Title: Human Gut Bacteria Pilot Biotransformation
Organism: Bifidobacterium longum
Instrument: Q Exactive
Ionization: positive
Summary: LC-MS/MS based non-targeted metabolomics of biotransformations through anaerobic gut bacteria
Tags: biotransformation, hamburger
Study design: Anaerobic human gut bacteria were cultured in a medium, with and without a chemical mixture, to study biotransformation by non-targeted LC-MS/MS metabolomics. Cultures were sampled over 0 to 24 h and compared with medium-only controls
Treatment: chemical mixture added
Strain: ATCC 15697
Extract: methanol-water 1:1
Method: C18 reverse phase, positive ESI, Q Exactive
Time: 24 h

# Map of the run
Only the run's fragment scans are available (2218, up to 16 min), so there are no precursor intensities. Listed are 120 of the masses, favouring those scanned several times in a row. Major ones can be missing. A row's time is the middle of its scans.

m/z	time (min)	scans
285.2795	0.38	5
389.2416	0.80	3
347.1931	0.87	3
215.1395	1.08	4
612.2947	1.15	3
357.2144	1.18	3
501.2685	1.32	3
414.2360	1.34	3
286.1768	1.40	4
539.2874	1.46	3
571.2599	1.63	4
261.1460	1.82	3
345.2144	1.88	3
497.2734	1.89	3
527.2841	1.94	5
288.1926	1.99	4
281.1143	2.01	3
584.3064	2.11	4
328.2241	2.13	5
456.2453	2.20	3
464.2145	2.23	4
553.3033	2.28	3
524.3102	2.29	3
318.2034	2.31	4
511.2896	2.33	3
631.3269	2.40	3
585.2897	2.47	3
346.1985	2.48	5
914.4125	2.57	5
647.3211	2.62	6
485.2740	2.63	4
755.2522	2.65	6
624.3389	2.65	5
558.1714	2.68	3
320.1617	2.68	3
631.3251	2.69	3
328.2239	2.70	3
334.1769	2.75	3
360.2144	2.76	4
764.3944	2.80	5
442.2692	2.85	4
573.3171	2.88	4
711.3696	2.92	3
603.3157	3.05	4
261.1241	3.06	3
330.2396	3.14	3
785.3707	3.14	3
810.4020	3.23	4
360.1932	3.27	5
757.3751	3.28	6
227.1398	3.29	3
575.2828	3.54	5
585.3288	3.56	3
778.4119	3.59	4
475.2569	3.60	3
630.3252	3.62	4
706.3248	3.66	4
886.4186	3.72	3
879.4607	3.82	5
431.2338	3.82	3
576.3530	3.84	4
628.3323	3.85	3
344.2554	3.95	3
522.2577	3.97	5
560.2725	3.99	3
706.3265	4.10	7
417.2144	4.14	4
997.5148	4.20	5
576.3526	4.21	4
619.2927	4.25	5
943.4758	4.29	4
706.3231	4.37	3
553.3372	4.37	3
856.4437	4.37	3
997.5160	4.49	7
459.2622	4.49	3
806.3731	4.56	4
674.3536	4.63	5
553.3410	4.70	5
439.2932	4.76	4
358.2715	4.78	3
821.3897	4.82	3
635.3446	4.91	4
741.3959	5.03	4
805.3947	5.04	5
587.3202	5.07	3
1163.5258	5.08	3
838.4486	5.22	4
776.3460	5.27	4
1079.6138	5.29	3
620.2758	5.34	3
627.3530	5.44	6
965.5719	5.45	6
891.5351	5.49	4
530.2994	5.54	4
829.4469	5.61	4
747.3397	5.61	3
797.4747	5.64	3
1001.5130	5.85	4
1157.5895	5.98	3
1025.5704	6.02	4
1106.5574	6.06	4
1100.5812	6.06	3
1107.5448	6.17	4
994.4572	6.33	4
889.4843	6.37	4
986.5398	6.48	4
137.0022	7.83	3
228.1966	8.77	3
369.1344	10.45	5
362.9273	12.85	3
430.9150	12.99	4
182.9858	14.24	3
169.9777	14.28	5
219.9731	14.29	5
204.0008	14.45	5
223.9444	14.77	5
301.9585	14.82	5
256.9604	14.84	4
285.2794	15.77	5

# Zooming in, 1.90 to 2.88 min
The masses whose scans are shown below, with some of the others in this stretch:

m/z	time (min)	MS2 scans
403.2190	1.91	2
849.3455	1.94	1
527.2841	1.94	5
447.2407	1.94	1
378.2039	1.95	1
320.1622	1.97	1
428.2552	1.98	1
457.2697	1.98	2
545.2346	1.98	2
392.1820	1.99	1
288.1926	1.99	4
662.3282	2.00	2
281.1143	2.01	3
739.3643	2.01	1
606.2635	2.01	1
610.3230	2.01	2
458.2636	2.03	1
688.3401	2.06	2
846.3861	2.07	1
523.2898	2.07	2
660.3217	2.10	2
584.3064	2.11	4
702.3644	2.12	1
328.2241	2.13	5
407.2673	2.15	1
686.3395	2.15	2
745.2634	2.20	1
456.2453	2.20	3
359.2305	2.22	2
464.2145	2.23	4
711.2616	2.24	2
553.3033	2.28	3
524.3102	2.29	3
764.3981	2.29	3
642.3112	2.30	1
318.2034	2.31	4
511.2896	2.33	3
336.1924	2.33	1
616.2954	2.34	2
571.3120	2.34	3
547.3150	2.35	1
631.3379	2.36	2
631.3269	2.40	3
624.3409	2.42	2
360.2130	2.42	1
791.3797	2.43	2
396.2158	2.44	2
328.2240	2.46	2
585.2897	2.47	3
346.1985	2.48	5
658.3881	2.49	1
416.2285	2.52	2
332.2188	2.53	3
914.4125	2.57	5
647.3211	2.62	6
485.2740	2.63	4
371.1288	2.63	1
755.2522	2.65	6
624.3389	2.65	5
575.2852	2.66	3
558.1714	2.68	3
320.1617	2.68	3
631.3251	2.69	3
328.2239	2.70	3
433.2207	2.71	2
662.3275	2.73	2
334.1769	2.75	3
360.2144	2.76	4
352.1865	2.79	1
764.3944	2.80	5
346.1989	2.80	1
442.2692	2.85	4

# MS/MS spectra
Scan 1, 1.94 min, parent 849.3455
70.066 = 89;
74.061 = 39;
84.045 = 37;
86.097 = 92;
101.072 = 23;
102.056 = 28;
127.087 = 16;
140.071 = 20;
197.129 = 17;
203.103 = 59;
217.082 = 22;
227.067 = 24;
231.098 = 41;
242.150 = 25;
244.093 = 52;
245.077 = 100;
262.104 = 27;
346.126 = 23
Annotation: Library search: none. Formula: undetermined. Small ions: 140.071 C7H10NO2+, 127.087 C6H11N2O+, 102.056 C4H8NO2+, 101.072 C4H9N2O+, 86.097 C5H12N+, 84.045 C4H6NO+, 74.061 C3H8NO+, 70.066 C4H8N+. Often a marker: 86.097 (leucine or isoleucine immonium), 84.045 (glutamate or glutamine fragment), 70.066 (proline immonium); isomers are possible.

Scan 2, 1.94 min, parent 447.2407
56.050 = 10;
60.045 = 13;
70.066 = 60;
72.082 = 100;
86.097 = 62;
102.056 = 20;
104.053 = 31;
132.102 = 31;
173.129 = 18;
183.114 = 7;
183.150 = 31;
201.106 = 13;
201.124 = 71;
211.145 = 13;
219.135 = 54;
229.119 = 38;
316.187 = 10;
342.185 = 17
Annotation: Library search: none. Formula: undetermined. Small ions: 173.129 C8H17N2O2+, 132.102 C6H14NO2+, 102.056 C4H8NO2+, 86.097 C5H12N+, 72.082 C4H10N+, 70.066 C4H8N+. Often a marker: 86.097 (leucine or isoleucine immonium), 70.066 (proline immonium); isomers are possible.

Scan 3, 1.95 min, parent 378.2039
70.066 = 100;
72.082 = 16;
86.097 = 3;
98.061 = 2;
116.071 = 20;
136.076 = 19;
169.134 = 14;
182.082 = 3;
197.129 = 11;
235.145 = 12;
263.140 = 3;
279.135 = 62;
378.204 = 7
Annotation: Ion C19H28N3O5+, likely [M+H]+ of C19H27N3O5; structure open. A better scan would help confirm this. Confidence 0.91.
Peaks:
  378.204 C19H28N3O5+ precursor
  279.135 C14H19N2O4+
  235.145 C13H19N2O2+
  197.129 C10H17N2O2+
  169.134 C9H17N2O+
  136.076 C8H10NO+
  116.071 C5H10NO2+
  72.082 C4H10N+
  70.066 C4H8N+
Chance of each structure for C19H27N3O5 [M+H]+:
  Val-Tyr-Pro, CC(C)C(N)C(=O)NC(Cc1ccc(O)cc1)C(=O)N1CCCC1C(=O)O (25%)
  Tyr-Val-Pro, CC(C)C(NC(=O)C(N)Cc1ccc(O)cc1)C(=O)N1CCCC1C(=O)O (18%)
  not listed (57%)

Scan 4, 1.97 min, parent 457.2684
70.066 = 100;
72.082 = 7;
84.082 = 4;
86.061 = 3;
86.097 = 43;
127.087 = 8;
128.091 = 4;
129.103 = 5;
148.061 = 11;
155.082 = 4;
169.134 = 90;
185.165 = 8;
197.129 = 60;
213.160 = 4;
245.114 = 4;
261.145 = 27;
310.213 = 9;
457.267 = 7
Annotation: Ion C21H37N4O7+, likely [M+H]+ of C21H36N4O7; structure open. Confidence 0.78.
Peaks:
  457.267 C21H37N4O7+ precursor
  310.213 C16H28N3O3+
  261.145 C11H21N2O5+
  245.114 C10H17N2O5+
  197.129 C10H17N2O2+
  185.165 C10H21N2O+
  169.134 C9H17N2O+
  148.061 C5H10NO4+
  129.103 C6H13N2O+
  127.087 C6H11N2O+
  86.097 C5H12N+
  84.082 C5H10N+
  72.082 C4H10N+
  70.066 C4H8N+
Chance of each structure for C21H36N4O7 [M+H]+:
  CCC(C)C(NC(=O)C(NC(=O)C1CCCN1)C(C)C)C(=O)NC(CCC(=O)O)C(=O)O (in silico) (9%)
  CC(C)CC(NC(=O)C(NC(=O)C1CCCN1)C(C)C)C(=O)NC(CCC(=O)O)C(=O)O (in silico) (4%)
  not listed (87%)

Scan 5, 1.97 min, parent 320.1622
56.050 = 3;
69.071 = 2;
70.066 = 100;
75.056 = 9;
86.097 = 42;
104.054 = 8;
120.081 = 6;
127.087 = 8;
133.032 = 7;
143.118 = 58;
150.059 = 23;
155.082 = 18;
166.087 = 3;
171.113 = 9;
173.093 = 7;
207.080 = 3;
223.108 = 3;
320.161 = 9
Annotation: Ion C16H22N3O4+, likely [M+H]+ of C16H21N3O4; structure open. Confidence 0.71.
Peaks:
  320.161 C16H22N3O4+ precursor
  173.093 C7H13N2O3+
  171.113 C8H15N2O2+
  155.082 C7H11N2O2+
  143.118 C7H15N2O+
  127.087 C6H11N2O+
  120.081 C8H10N+
  86.097 C5H12N+
  75.056 C2H7N2O+
  70.066 C4H8N+
Chance of each structure for C16H21N3O4 [M+H]+:
  Pro-Gly-Phe, O=C(CNC(=O)C1CCCN1)NC(Cc1ccccc1)C(=O)O (14%)
  Phe-Pro-Gly, NC(Cc1ccccc1)C(=O)N1CCCC1C(=O)NCC(=O)O (8%)
  Gly-Pro-Phe, NCC(=O)N1CCCC1C(=O)NC(Cc1ccccc1)C(=O)O (6%)
  not listed (72%)

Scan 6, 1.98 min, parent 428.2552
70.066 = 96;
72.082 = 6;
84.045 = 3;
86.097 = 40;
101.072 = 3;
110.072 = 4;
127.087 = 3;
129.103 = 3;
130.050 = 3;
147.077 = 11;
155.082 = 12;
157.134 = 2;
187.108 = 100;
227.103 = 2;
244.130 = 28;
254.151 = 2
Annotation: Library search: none. Candidate ion formulas, none certain: C24H34N3O4+ 0.28. Small ions: 155.082 C7H11N2O2+, 147.077 C5H11N2O3+, 86.097 C5H12N+, 72.082 C4H10N+, 70.066 C4H8N+. Often a marker: 86.097 (leucine or isoleucine immonium), 70.066 (proline immonium); isomers are possible.

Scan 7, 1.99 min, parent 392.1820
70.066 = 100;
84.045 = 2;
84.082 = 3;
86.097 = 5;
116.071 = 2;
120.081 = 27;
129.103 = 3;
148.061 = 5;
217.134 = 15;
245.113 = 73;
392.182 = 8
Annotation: Ion C19H26N3O6+, likely [M+H]+ of C19H25N3O6; structure open. Confidence 0.78.
Peaks:
  392.182 C19H26N3O6+ precursor
  217.134 C13H17N2O+
  148.061 C5H10NO4+
  120.081 C8H10N+
  86.097 C5H12N+
  70.066 C4H8N+
Chance of each structure for C19H25N3O6 [M+H]+:
  Pro-Phe-Glu, O=C(O)CCC(NC(=O)C(Cc1ccccc1)NC(=O)C1CCCN1)C(=O)O (9%)
  Pro-Glu-Phe, O=C(O)CCC(NC(=O)C1CCCN1)C(=O)NC(Cc1ccccc1)C(=O)O (9%)
  COC(=O)C(CC(=O)O)NC(=O)C1CCCN1C(=O)C(N)Cc1ccccc1 (in silico) (3%)
  not listed (79%)

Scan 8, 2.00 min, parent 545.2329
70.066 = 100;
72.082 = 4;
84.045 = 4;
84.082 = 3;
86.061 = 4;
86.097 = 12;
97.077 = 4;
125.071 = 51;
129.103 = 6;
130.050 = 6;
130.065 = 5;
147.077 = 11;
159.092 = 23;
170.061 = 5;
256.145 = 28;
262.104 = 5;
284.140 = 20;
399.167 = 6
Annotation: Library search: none. Formula: undetermined. Small ions: 159.092 C10H11N2+, 147.077 C5H11N2O3+, 130.050 C5H8NO3+, 129.103 C6H13N2O+, 125.071 C6H9N2O+, 86.097 C5H12N+, 70.066 C4H8N+. Often a marker: 159.092 (tryptophan immonium), 70.066 (proline immonium); isomers are possible.

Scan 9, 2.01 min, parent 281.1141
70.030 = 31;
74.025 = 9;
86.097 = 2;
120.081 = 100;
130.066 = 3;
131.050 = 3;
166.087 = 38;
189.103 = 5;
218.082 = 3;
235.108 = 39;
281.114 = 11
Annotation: [M+H]+ of C13H16N2O5; best candidate, uncertain: beta-aspartyl-phenylalanine, NC(CC(=O)NC(Cc1ccccc1)C(=O)O)C(=O)O. Confidence 0.62.
Peaks:
  281.114 C13H17N2O5+ precursor
  235.108 C12H15N2O3+
  189.103 C11H13N2O+
  166.087 C9H12NO2+
  120.081 C8H10N+
  74.025 C2H4NO2+
  70.030 C3H4NO+
Chance of each structure for C13H16N2O5 [M+H]+:
  beta-aspartyl-phenylalanine, NC(CC(=O)NC(Cc1ccccc1)C(=O)O)C(=O)O (62%)
  Asp-Phe, NC(CC(=O)O)C(=O)NC(Cc1ccccc1)C(=O)O (5%)
  not listed (33%)

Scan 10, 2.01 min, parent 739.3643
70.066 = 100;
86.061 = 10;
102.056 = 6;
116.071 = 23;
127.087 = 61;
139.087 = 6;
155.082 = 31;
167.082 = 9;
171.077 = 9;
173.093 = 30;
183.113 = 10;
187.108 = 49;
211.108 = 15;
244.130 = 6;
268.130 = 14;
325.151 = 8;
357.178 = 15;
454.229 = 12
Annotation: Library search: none. Formula: undetermined. Small ions: 173.093 C7H13N2O3+, 171.077 C7H11N2O3+, 167.082 C8H11N2O2+, 155.082 C7H11N2O2+, 139.087 C7H11N2O+, 127.087 C6H11N2O+, 116.071 C5H10NO2+, 102.056 C4H8NO2+, 86.061 C4H8NO+.

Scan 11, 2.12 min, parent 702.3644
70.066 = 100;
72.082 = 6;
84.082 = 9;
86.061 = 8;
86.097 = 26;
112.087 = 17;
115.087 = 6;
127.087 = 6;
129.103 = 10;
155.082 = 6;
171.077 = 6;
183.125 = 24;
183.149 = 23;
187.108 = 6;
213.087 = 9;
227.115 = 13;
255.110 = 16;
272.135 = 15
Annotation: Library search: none. Formula: undetermined. Small ions: 171.077 C7H11N2O3+, 155.082 C7H11N2O2+, 129.103 C6H13N2O+, 127.087 C6H11N2O+, 115.087 C5H11N2O+, 112.087 C5H10N3+, 86.097 C5H12N+, 86.061 C4H8NO+, 84.082 C5H10N+, 72.082 C4H10N+. Often a marker: 86.097 (leucine or isoleucine immonium); isomers are possible.

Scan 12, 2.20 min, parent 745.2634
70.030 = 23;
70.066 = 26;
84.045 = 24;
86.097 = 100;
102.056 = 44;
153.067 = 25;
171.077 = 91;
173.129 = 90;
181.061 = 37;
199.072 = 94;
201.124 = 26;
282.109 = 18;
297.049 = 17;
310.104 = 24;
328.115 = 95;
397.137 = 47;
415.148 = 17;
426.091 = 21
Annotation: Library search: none. Candidate ion formulas, none certain: C27H45N4O20+ 0.08. Small ions: 173.129 C8H17N2O2+, 171.077 C7H11N2O3+, 153.067 C7H9N2O2+, 102.056 C4H8NO2+, 86.097 C5H12N+, 84.045 C4H6NO+, 70.066 C4H8N+. Often a marker: 86.097 (leucine or isoleucine immonium), 84.045 (glutamate or glutamine fragment), 70.066 (proline immonium); isomers are possible.

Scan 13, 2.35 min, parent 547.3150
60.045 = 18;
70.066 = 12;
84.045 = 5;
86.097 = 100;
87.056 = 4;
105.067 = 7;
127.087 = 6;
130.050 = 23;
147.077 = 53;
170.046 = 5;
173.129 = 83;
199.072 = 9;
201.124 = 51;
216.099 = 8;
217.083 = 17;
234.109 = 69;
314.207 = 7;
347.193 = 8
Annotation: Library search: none. Candidate ion formulas, none certain: C28H43N4O7+ 0.09. Small ions: 173.129 C8H17N2O2+, 170.046 C7H8NO4+, 147.077 C5H11N2O3+, 130.050 C5H8NO3+, 127.087 C6H11N2O+, 105.067 C3H9N2O2+, 86.097 C5H12N+, 84.045 C4H6NO+. Often a marker: 86.097 (leucine or isoleucine immonium); isomers are possible.

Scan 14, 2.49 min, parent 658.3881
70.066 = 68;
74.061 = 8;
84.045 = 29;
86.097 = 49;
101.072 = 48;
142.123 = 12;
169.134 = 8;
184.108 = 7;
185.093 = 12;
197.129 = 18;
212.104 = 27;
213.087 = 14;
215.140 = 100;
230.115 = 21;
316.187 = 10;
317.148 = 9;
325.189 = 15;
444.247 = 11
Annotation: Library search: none. Formula: undetermined. Small ions: 169.134 C9H17N2O+, 142.123 C8H16NO+, 101.072 C4H9N2O+, 86.097 C5H12N+, 84.045 C4H6NO+, 74.061 C3H8NO+. Often a marker: 86.097 (leucine or isoleucine immonium), 84.045 (glutamate or glutamine fragment); isomers are possible.

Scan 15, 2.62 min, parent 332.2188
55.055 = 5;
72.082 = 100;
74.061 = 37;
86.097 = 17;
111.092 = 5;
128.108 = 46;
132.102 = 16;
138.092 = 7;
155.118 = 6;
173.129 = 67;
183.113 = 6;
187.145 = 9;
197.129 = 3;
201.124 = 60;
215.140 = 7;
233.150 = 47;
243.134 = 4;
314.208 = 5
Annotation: Ion C15H30N3O5+, likely [M+H]+ of C15H29N3O5; structure open. Confidence 1.00. Class: Polypeptides.
Peaks:
  314.208 C15H28N3O4+
  243.134 C11H19N2O4+
  233.150 C10H21N2O4+
  215.140 C10H19N2O3+
  201.124 C9H17N2O3+
  187.145 C9H19N2O2+
  183.113 C9H15N2O2+
  173.129 C8H17N2O2+
  155.118 C8H15N2O+
  138.092 C8H12NO+
  132.102 C6H14NO2+
  128.108 C7H14NO+
  111.092 C6H11N2+
  86.097 C5H12N+
  74.061 C3H8NO+
  72.082 C4H10N+
  55.055 C4H7+
Chance of each structure for C15H29N3O5 [M+H]+:
  Val-Thr-Leu, CC(C)CC(NC(=O)C(NC(=O)C(N)C(C)C)C(C)O)C(=O)O (16%)
  Val-Thr-Ile, CCC(C)C(NC(=O)C(NC(=O)C(N)C(C)C)C(C)O)C(=O)O (6%)
  not listed (78%)

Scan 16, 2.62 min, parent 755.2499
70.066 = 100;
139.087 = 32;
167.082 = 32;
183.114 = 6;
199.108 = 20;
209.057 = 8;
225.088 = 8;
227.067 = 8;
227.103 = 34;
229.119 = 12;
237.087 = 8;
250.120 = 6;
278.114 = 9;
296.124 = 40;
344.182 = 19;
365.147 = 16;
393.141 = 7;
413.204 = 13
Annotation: Ion formula probably C27H44N6O17P+. Confidence 0.53.
Peaks:
  278.114 C13H16N3O4+
  250.120 C12H16N3O3+
  229.119 C10H17N2O4+
  227.067 C9H11N2O5+
  225.088 C10H13N2O4+
  183.114 C9H15N2O2+
  70.066 C4H8N+

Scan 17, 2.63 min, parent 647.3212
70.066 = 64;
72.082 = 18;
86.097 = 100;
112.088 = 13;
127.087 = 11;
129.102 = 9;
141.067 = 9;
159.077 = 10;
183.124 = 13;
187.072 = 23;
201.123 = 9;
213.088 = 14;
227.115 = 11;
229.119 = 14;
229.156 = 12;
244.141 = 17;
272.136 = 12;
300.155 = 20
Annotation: Ion formula probably C26H47N8O9S+. A better scan would help confirm this. Confidence 0.85.
Peaks:
  244.141 C9H18N5O3+
  229.156 C11H21N2O3+
  229.119 C10H17N2O4+
  227.115 C9H15N4O3+
  201.123 C9H17N2O3+
  187.072 C7H11N2O4+
  183.124 C8H15N4O+
  159.077 C6H11N2O3+
  141.067 C6H9N2O2+
  129.102 C6H13N2O+
  127.087 C6H11N2O+
  112.088 C5H10N3+
  86.097 C5H12N+
  72.082 C4H10N+
  70.066 C4H8N+

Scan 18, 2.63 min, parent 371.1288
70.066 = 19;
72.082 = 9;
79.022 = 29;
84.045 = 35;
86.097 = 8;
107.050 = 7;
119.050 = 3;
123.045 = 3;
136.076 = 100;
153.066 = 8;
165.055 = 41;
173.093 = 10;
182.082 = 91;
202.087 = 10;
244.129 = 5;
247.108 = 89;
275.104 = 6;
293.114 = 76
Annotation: Ion C16H23N2O6S+, likely [M+H]+ of C16H22N2O6S; structure open. Confidence 0.79. Class: Carboxylic acids and derivatives.
Peaks:
  293.114 C14H17N2O5+
  275.104 C14H15N2O4+
  247.108 C13H15N2O3+
  202.087 C12H12NO2+
  182.082 C9H12NO3+
  173.093 C7H13N2O3+
  165.055 C9H9O3+
  153.066 C7H9N2O2+
  136.076 C8H10NO+
  107.050 C7H7O+
  86.097 C5H12N+
  84.045 C4H6NO+
  79.022 C2H7OS+
  72.082 C4H10N+
  70.066 C4H8N+

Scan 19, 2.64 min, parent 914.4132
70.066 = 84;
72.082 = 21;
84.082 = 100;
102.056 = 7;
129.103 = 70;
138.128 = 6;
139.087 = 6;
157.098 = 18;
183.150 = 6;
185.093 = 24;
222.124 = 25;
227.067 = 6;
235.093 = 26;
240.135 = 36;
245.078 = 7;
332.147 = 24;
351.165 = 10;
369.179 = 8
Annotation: Ion C38H60N9O17+, likely [M+H]+ of C38H59N9O17; structure open. Confidence 0.79.
Peaks:
  245.078 C9H13N2O6+
  240.135 C11H18N3O3+
  235.093 C8H15N2O6+
  227.067 C9H11N2O5+
  222.124 C11H16N3O2+
  185.093 C8H13N2O3+
  183.150 C10H19N2O+
  157.098 C7H13N2O2+
  139.087 C7H11N2O+
  138.128 C9H16N+
  129.103 C6H13N2O+
  102.056 C4H8NO2+
  84.082 C5H10N+
  72.082 C4H10N+
  70.066 C4H8N+
Chance of each structure for C38H59N9O17 [M+H]+:
  CC(C)C(NC(=O)C(CC(=O)O)NC(=O)C(CCC(=O)O)NC(=O)C(CCCCN)NC(=O)C1CCC(=O)N1)C(=O)N1CCCC1C(=O)NC(CO)C(=O)NC(CCC(=O)O)C(=O)O (in silico) (12%)
  not listed (88%)

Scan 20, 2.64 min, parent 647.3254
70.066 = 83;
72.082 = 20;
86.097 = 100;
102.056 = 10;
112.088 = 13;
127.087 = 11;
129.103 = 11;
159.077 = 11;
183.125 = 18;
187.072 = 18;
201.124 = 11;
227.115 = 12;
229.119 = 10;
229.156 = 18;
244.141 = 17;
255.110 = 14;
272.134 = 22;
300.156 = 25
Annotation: Ion formula probably C27H47N6O12+. A better scan would help confirm this. Confidence 0.74.
Peaks:
  300.156 C13H22N3O5+
  272.134 C9H22NO8+
  255.110 C10H15N4O4+
  244.141 C9H18N5O3+
  229.156 C11H21N2O3+
  229.119 C10H17N2O4+
  227.115 C9H15N4O3+
  201.124 C9H17N2O3+
  183.125 C8H15N4O+
  159.077 C6H11N2O3+
  129.103 C6H13N2O+
  127.087 C6H11N2O+
  112.088 C5H10N3+
  102.056 C4H8NO2+
  86.097 C5H12N+
  72.082 C4H10N+
  70.066 C4H8N+

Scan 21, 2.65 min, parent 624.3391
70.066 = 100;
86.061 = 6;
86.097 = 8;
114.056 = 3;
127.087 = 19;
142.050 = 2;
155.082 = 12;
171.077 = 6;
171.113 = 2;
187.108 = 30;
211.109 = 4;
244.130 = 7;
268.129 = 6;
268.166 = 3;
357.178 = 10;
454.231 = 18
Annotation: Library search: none. Formula: undetermined. Small ions: 171.077 C7H11N2O3+, 155.082 C7H11N2O2+, 127.087 C6H11N2O+, 86.097 C5H12N+, 86.061 C4H8NO+.

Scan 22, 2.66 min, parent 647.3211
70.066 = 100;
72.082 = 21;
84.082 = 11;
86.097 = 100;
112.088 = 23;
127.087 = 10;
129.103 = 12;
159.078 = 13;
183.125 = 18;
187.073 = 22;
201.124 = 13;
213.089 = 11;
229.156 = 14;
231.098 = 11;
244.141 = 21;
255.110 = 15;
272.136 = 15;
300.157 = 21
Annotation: Ion formula probably C26H47N8O9S+. A better scan would help confirm this. Confidence 0.76.
Peaks:
  272.136 C10H18N5O4+
  244.141 C9H18N5O3+
  231.098 C9H15N2O5+
  229.156 C11H21N2O3+
  201.124 C9H17N2O3+
  183.125 C8H15N4O+
  159.078 C6H11N2O3+
  129.103 C6H13N2O+
  127.087 C6H11N2O+
  112.088 C5H10N3+
  86.097 C5H12N+
  84.082 C5H10N+
  72.082 C4H10N+
  70.066 C4H8N+

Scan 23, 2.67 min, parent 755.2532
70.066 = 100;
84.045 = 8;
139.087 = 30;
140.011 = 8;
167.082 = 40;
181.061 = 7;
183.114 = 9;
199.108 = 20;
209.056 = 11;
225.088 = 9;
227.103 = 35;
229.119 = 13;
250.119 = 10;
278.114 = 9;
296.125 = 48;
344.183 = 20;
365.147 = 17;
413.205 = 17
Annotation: Ion formula probably C27H44N6O17P+. Confidence 0.53.
Peaks:
  344.183 C15H26N3O6+
  296.125 C13H18N3O5+
  278.114 C13H16N3O4+
  250.119 C12H16N3O3+
  183.114 C9H15N2O2+
  84.045 C4H6NO+
  70.066 C4H8N+

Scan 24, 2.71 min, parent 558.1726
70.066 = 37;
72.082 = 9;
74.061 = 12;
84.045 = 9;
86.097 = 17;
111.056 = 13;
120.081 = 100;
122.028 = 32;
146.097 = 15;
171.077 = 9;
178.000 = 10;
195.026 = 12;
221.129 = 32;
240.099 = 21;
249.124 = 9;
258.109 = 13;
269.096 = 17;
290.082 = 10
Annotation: Ion C22H32N5O8S2+, likely [M+H]+ of C22H31N5O8S2; structure open. Confidence 0.78.
Peaks:
  258.109 C10H16N3O5+
  249.124 C13H17N2O3+
  240.099 C10H14N3O4+
  221.129 C12H17N2O2+
  171.077 C7H11N2O3+
  146.097 C10H12N+
  122.028 C3H8NO2S+
  120.081 C8H10N+
  111.056 C5H7N2O+
  86.097 C5H12N+
  84.045 C4H6NO+
  74.061 C3H8NO+
  72.082 C4H10N+
  70.066 C4H8N+
Chance of each structure for C22H31N5O8S2 [M+H]+:
  CC(O)C1NC(=O)C(CO)NC(=O)C(N)CSSCC(C(=O)O)NC(=O)C(Cc2ccccc2)NC1=O (in silico) (10%)
  not listed (90%)

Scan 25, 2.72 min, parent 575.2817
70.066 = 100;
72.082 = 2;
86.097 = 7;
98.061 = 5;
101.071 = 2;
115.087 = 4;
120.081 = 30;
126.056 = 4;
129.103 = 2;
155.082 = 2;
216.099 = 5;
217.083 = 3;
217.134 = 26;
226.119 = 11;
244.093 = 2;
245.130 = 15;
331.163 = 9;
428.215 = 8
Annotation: [M+H]+ of C27H38N6O8; probably NC(=O)CCC(NC(=O)C1CCCN1C(=O)C1CCCN1C(=O)C(N)Cc1ccccc1)C(=O)NC(CO)C(=O)O or a near isomer. Confidence 0.73. Class: Polypeptides.
Peaks:
  428.215 C18H30N5O7+
  331.163 C13H23N4O6+
  245.130 C14H17N2O2+
  226.119 C10H16N3O3+
  217.134 C13H17N2O+
  216.099 C8H14N3O4+
  126.056 C6H8NO2+
  120.081 C8H10N+
  98.061 C5H8NO+
  86.097 C5H12N+
  70.066 C4H8N+

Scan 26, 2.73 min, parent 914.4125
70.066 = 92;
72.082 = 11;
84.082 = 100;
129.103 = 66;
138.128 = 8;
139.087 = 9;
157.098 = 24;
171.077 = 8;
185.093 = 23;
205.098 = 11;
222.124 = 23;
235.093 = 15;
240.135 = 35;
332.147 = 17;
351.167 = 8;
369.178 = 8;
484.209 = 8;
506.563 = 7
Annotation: Ion C38H60N9O17+, likely [M+H]+ of C38H59N9O17; structure open. Confidence 0.79.
Peaks:
  240.135 C11H18N3O3+
  235.093 C8H15N2O6+
  222.124 C11H16N3O2+
  205.098 C11H13N2O2+
  185.093 C8H13N2O3+
  171.077 C7H11N2O3+
  157.098 C7H13N2O2+
  139.087 C7H11N2O+
  138.128 C9H16N+
  129.103 C6H13N2O+
  84.082 C5H10N+
  72.082 C4H10N+
  70.066 C4H8N+
Chance of each structure for C38H59N9O17 [M+H]+:
  CC(C)C(NC(=O)C(CC(=O)O)NC(=O)C(CCC(=O)O)NC(=O)C(CCCCN)NC(=O)C1CCC(=O)N1)C(=O)N1CCCC1C(=O)NC(CO)C(=O)NC(CCC(=O)O)C(=O)O (in silico) (12%)
  not listed (88%)

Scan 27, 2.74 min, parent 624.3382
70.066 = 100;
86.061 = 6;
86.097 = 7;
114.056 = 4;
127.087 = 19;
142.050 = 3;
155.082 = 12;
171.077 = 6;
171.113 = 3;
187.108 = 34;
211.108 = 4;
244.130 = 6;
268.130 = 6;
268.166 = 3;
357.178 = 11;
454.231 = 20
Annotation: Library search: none. Formula: undetermined. Small ions: 171.077 C7H11N2O3+, 155.082 C7H11N2O2+, 127.087 C6H11N2O+, 86.097 C5H12N+, 86.061 C4H8NO+, 70.066 C4H8N+. Often a marker: 70.066 (proline immonium); isomers are possible.

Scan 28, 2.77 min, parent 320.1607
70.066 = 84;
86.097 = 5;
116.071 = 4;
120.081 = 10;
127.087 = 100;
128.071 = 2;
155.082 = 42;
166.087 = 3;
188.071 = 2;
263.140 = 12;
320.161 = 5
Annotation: Tentatively Gly-Phe-Pro, NCC(=O)NC(Cc1ccccc1)C(=O)N1CCCC1C(=O)O or a related isomer (C16H21N3O4, [M+H]+). Confidence 0.52.
Peaks:
  320.161 C16H22N3O4+ precursor
  263.140 C14H19N2O3+
  155.082 C7H11N2O2+
  127.087 C6H11N2O+
  120.081 C8H10N+
  86.097 C5H12N+
  70.066 C4H8N+
Chance of each structure for C16H21N3O4 [M+H]+:
  Gly-Phe-Pro, NCC(=O)NC(Cc1ccccc1)C(=O)N1CCCC1C(=O)O (34%)
  Gly-Pro-Phe, NCC(=O)N1CCCC1C(=O)NC(Cc1ccccc1)C(=O)O (15%)
  not listed (51%)

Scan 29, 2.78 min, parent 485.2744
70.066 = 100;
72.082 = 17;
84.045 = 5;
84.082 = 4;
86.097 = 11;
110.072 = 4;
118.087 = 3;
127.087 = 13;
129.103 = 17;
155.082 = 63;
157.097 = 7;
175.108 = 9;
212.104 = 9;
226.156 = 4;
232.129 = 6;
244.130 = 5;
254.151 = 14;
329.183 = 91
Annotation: Ion formula probably C21H37N6O7+. A better scan would help confirm this. Confidence 0.72.
Peaks:
  329.183 C14H25N4O5+
  254.151 C12H20N3O3+
  244.130 C10H18N3O4+
  232.129 C9H18N3O4+
  226.156 C11H20N3O2+
  212.104 C9H14N3O3+
  175.108 C7H15N2O3+
  157.097 C7H13N2O2+
  155.082 C7H11N2O2+
  129.103 C6H13N2O+
  127.087 C6H11N2O+
  86.097 C5H12N+
  84.045 C4H6NO+
  72.082 C4H10N+
  70.066 C4H8N+

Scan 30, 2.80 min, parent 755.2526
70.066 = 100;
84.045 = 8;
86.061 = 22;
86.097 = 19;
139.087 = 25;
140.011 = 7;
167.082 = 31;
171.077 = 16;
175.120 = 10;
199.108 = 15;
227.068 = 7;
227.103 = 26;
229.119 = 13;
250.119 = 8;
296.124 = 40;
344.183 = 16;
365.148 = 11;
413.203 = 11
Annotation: Ion formula probably C27H44N6O17P+. Confidence 0.53.
Peaks:
  413.203 C17H33O11+
  344.183 C15H26N3O6+
  296.124 C13H18N3O5+
  229.119 C10H17N2O4+
  227.068 C9H11N2O5+
  175.120 C6H15N4O2+
  140.011 C2H7NO4P+
  86.097 C5H12N+
  86.061 C4H8NO+
  84.045 C4H6NO+
  70.066 C4H8N+

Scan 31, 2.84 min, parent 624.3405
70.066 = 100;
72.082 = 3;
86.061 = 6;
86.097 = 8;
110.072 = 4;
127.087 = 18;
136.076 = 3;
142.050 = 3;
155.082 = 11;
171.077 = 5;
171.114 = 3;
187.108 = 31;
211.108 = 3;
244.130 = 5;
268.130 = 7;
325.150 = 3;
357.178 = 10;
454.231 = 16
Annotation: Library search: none. Formula: undetermined. Small ions: 171.077 C7H11N2O3+, 155.082 C7H11N2O2+, 127.087 C6H11N2O+, 86.097 C5H12N+.

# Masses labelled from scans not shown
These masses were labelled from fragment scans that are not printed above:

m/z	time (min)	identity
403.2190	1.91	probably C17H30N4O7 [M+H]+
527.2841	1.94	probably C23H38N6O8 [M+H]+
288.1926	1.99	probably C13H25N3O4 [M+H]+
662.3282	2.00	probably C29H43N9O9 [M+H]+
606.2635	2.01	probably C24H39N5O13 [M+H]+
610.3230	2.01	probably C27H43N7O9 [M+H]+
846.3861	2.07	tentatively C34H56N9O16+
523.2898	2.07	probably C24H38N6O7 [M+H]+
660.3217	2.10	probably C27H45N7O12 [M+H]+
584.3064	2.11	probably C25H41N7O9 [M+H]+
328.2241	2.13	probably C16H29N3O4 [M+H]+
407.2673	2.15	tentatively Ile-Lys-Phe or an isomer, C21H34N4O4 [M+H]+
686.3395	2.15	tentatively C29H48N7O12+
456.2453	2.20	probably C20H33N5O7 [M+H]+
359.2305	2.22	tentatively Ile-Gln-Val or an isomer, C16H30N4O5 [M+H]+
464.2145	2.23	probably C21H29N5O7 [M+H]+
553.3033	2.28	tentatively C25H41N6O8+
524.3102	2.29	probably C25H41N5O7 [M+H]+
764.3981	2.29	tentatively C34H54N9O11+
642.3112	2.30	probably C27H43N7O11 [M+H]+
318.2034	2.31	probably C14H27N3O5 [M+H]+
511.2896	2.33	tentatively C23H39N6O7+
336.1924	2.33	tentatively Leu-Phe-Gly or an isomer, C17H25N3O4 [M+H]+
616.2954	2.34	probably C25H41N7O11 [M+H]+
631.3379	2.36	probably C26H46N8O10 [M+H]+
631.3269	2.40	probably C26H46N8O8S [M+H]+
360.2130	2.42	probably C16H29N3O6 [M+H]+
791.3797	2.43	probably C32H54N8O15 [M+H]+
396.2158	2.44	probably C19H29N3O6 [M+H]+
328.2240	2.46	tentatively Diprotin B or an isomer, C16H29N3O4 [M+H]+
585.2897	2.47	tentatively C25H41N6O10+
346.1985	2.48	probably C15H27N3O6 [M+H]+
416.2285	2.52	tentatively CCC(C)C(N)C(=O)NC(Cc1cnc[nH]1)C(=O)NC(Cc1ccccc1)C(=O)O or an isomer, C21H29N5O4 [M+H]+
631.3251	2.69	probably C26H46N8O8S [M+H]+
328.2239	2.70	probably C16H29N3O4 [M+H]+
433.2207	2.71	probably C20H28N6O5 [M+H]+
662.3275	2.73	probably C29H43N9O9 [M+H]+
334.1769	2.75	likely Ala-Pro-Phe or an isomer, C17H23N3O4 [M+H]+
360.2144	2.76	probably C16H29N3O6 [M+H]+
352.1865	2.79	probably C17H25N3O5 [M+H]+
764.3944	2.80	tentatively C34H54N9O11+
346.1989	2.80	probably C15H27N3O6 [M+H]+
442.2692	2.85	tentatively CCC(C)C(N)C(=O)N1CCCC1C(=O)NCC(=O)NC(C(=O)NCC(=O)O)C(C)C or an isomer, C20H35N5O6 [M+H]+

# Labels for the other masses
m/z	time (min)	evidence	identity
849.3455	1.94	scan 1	unknown
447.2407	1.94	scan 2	unknown
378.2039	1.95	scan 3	probably C19H27N3O5 [M+H]+
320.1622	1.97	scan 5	probably C16H21N3O4 [M+H]+
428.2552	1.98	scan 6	unknown
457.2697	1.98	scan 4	probably C21H36N4O7 [M+H]+
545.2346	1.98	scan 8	unknown
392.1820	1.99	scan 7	probably C19H25N3O6 [M+H]+
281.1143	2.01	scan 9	tentatively beta-aspartyl-phenylalanine, C13H16N2O5 [M+H]+
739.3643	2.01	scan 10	unknown
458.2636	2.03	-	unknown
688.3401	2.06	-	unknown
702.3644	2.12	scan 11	unknown
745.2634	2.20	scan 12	unknown
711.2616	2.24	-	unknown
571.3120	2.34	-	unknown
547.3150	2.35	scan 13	unknown
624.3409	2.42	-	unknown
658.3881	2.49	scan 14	unknown
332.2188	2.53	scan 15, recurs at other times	probably C15H29N3O5 [M+H]+ (perhaps background, or a peak's tail)
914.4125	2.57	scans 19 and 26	probably C38H59N9O17 [M+H]+
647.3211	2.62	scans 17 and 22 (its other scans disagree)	tentatively C26H47N8O9S+
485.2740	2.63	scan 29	tentatively C21H37N6O7+
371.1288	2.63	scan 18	probably C16H22N2O6S [M+H]+
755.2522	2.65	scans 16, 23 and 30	tentatively C27H44N6O17P+
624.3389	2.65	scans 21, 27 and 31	unknown
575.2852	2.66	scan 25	likely NC(=O)CCC(NC(=O)C1CCCN1C(=O)C1CCCN1C(=O)C(N)Cc1ccccc1)C(=O)NC(CO)C(=O)O or an isomer, C27H38N6O8 [M+H]+
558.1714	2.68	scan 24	probably C22H31N5O8S2 [M+H]+
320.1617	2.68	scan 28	tentatively Gly-Phe-Pro or an isomer, C16H21N3O4 [M+H]+